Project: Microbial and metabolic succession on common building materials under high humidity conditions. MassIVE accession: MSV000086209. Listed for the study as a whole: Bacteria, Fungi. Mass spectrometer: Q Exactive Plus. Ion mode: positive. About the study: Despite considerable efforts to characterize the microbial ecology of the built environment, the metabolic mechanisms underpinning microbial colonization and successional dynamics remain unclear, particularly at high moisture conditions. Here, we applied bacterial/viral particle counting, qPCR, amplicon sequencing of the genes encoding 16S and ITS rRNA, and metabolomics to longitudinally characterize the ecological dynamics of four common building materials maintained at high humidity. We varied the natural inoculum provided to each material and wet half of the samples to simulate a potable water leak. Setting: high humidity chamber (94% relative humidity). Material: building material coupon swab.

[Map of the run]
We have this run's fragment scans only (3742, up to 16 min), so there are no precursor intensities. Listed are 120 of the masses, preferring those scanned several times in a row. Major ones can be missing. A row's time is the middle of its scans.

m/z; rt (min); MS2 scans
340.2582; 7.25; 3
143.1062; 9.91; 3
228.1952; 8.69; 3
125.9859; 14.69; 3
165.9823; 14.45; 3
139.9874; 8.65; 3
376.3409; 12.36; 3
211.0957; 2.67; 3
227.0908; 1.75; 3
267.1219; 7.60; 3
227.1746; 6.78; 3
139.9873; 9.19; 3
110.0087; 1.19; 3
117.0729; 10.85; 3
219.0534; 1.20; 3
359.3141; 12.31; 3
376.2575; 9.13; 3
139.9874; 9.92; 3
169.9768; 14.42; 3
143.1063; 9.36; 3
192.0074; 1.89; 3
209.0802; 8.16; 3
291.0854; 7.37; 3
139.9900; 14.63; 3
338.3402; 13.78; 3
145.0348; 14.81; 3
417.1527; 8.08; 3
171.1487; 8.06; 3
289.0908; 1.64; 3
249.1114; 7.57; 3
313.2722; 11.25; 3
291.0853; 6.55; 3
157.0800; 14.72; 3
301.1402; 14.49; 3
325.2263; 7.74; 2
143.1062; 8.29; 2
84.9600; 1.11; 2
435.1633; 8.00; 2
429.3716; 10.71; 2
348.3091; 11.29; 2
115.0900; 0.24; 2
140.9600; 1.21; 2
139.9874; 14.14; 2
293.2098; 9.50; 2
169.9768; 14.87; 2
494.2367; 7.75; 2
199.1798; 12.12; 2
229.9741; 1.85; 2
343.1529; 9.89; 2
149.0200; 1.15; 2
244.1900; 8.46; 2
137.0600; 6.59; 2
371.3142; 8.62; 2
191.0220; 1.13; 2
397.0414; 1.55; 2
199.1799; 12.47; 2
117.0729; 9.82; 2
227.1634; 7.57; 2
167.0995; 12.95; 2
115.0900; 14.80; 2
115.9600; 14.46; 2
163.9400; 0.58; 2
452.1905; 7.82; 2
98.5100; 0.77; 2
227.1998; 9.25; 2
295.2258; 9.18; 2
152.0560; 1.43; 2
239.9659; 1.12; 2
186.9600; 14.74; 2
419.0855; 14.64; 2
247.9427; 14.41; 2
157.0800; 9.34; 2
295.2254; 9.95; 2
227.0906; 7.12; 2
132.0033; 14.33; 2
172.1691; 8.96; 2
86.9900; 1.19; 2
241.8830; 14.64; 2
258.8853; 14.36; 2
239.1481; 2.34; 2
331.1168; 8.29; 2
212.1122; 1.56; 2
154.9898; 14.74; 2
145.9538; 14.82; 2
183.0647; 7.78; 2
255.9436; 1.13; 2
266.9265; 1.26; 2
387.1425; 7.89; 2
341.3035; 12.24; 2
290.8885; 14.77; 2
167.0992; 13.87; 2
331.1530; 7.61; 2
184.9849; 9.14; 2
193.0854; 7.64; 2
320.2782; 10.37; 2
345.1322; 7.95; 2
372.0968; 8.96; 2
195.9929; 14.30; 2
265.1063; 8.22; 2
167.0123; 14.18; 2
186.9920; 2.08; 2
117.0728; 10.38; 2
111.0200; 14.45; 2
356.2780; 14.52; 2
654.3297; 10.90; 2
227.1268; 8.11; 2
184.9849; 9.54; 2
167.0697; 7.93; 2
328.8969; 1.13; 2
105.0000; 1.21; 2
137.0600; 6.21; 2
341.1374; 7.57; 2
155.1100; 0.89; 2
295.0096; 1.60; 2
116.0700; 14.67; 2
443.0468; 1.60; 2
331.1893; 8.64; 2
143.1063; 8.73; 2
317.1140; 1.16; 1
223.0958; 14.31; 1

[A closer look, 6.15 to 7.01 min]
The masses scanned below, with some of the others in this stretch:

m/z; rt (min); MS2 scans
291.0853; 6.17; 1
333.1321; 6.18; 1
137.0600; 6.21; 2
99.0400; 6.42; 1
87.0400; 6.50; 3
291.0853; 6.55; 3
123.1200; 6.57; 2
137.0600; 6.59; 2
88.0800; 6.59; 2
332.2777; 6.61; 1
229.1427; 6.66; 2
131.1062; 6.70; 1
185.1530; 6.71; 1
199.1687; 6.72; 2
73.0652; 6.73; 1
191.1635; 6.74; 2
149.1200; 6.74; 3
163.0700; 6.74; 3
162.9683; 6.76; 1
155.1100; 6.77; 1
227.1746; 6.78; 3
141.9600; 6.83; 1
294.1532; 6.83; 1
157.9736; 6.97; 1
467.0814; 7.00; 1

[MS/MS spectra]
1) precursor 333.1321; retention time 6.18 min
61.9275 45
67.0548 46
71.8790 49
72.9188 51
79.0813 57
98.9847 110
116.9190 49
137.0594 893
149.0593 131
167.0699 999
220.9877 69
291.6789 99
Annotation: The ion is C18H21O6+.
Peaks:
- 167.0699 C9H11O3+
- 149.0593 C9H9O2+
- 137.0594 C8H9O2+
- 67.0548 C5H7+

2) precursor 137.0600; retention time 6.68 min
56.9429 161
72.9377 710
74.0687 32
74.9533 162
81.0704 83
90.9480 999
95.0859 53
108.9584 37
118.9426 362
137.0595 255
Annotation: Likely inorganic or metal-containing ion. Possibly formed in the source.

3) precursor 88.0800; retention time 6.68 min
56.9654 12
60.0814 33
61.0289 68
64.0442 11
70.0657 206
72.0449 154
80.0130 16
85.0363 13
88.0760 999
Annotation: Not annotated.

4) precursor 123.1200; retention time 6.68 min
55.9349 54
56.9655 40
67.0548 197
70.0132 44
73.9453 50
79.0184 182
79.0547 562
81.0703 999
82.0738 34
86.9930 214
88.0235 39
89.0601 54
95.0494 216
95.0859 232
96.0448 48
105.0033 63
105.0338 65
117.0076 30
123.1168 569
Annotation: No annotation.

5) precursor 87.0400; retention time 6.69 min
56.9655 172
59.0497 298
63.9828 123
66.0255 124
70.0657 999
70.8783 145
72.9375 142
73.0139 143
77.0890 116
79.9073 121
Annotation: Not annotated.

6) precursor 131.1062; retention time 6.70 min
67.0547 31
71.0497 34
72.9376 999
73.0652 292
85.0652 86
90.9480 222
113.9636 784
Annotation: Ion C7H15O2+, likely [M+H]+ of C7H14O2; structure open. Some main peaks are unassigned, so the spectrum may be mixed.

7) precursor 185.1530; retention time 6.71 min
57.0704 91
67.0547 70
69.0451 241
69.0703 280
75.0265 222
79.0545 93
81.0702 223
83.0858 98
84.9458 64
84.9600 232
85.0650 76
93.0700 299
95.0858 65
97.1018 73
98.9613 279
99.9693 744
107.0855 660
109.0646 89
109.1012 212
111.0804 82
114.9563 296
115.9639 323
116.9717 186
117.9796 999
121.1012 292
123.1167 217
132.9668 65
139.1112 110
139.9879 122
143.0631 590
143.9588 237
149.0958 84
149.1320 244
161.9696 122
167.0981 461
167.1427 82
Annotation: Ion C11H21O2+, likely [M+H]+ of C11H20O2; structure open. Some main peaks are unassigned, so the spectrum may be mixed.

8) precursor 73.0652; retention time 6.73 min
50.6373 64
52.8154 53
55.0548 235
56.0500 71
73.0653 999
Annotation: Ion C4H9O+, likely [M+H]+ of C4H8O; structure open.
Peaks:
- 73.0653 precursor
- 55.0548 C4H7+ (loss of H2O)
Possible structures for C4H8O [M+H]+ (probability):
- 2-methylpropanal, CC(C)C=O (0.12)
- Butanone, CCC(C)=O (0.12)
- Butanal, CCCC=O (0.12)
- not listed (0.64)

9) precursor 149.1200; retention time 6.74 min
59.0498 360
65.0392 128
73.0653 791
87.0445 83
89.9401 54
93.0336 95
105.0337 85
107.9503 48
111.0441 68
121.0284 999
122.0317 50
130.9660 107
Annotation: No annotation.

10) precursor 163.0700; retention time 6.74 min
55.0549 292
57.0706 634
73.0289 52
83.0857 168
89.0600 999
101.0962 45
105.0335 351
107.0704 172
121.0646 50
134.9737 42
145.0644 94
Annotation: Fragments with one fitting formula: 107.0704 C4H11O3+, 89.0600 C4H9O2+, 73.0289 C3H5O2+. Possible markers: 89.0600 (polyethylene glycol unit).

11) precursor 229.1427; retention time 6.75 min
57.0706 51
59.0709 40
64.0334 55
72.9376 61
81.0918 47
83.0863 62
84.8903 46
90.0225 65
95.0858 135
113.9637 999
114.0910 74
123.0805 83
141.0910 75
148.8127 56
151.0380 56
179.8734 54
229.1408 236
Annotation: Ion formula probably C12H21O4+. Another ion of the same compound would help confirm this. Some main peaks are unassigned, so the spectrum may be mixed.

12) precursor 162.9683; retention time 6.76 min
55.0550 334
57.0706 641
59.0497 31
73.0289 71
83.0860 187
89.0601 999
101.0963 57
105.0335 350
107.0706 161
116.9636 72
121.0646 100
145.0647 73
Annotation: Unassigned.

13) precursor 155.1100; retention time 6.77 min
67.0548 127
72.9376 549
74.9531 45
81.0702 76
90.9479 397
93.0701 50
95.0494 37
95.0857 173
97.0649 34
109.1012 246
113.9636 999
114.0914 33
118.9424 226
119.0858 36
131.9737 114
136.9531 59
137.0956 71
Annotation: No confident match or formula.

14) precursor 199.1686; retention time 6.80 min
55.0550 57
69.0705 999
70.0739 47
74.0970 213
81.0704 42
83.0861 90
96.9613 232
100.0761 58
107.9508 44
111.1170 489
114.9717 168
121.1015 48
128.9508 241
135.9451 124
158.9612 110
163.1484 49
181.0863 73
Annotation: Ion C12H23O2+, likely [M+H]+ of C12H22O2; structure open.
Peaks:
- 163.1484 C12H19+ (loss of 2 H2O)
- 121.1015 C9H13+
- 111.1170 C8H15+ (loss of C4H8O2)
- 83.0861 C6H11+
- 81.0704 C6H9+
- 69.0705 C5H9+
- 55.0550 C4H7+

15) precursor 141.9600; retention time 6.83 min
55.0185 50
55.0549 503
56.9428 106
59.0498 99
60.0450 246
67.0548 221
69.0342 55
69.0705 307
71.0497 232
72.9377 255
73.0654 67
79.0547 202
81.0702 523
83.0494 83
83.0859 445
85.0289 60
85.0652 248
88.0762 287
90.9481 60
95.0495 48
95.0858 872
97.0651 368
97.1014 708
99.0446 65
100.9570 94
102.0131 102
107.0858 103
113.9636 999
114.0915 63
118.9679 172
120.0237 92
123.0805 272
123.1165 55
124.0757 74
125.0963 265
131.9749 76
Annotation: No confident match or formula.

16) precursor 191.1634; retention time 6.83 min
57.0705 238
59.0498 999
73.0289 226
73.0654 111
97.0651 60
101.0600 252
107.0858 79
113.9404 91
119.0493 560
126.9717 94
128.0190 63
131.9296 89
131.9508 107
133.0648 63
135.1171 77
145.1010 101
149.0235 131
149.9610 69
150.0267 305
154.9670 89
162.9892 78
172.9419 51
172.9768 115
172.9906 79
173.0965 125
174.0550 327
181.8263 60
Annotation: Ion C10H23O3+, likely [M+H]+ of C10H22O3; structure open.
Peaks:
- 107.0858 C8H11+
- 101.0600 C5H9O2+
- 97.0651 C6H9O+
- 73.0654 C4H9O+
- 73.0289 C3H5O2+
- 59.0498 C3H7O+
- 57.0705 C4H9+
Possible structures for C10H22O3 [M+H]+ (probability):
- 1-(1-butoxypropan-2-yloxy)propan-2-ol, CCCCOCC(C)OCC(C)O (0.20)
- 2-(2-butoxypropoxy)propan-1-ol, CCCCOC(C)COC(C)CO (0.03)
- not listed (0.77)

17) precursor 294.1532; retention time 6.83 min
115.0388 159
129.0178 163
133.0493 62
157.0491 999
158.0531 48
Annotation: [M+NH4]+ of C12H20O7, probably Triethyl citrate, CCOC(=O)CC(O)(CC(=O)OCC)C(=O)OCC.
Peaks:
- 157.0491 C7H9O4+
- 133.0493 C5H9O4+
- 129.0178 C5H5O4+
- 115.0388 C5H7O3+
Possible structures for C12H20O7 [M+NH4]+ (probability):
- Triethyl citrate, CCOC(=O)CC(O)(CC(=O)OCC)C(=O)OCC (0.88)
- not listed (0.12)

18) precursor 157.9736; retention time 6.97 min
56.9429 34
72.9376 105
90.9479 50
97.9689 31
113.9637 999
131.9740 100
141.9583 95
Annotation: Likely inorganic or metal-containing ion.

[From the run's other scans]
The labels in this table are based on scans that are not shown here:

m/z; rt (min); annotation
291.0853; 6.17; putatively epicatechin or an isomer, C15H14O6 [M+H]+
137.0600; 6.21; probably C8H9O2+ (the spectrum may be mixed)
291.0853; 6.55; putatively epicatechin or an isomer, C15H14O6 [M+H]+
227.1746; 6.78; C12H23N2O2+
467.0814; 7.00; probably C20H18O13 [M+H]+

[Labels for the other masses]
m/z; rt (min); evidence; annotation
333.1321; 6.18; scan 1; C18H21O6+
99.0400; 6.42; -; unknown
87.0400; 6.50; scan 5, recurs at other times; unknown (perhaps background, or a peak's tail)
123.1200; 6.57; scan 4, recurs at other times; unknown (perhaps background, or a peak's tail)
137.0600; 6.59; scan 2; probably an inorganic or metal-containing ion
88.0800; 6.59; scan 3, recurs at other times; unknown (perhaps background, or a peak's tail)
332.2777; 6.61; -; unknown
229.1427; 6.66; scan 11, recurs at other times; tentatively C12H21O4+ (the spectrum may be mixed) (perhaps background, or a peak's tail)
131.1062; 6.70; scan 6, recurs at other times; probably C7H14O2 [M+H]+ (the spectrum may be mixed) (perhaps background, or a peak's tail)
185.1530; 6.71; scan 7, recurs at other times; probably C11H20O2 [M+H]+ (the spectrum may be mixed) (perhaps background, or a peak's tail)
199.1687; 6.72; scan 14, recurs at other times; probably C12H22O2 [M+H]+ (perhaps background, or a peak's tail)
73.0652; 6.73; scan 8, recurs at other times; probably C4H8O [M+H]+ (perhaps background, or a peak's tail)
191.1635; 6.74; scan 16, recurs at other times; probably C10H22O3 [M+H]+ (perhaps background, or a peak's tail)
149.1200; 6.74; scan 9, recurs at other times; unknown (perhaps background, or a peak's tail)
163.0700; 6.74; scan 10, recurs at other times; unknown (perhaps background, or a peak's tail)
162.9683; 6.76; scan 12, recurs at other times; unknown (perhaps background, or a peak's tail)
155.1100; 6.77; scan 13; unknown
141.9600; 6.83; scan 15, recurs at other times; unknown (perhaps background, or a peak's tail)
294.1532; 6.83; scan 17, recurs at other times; likely Triethyl citrate, C12H20O7 [M+NH4]+, usually a lab contaminant (perhaps background, or a peak's tail)
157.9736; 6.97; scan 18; probably an inorganic or metal-containing ion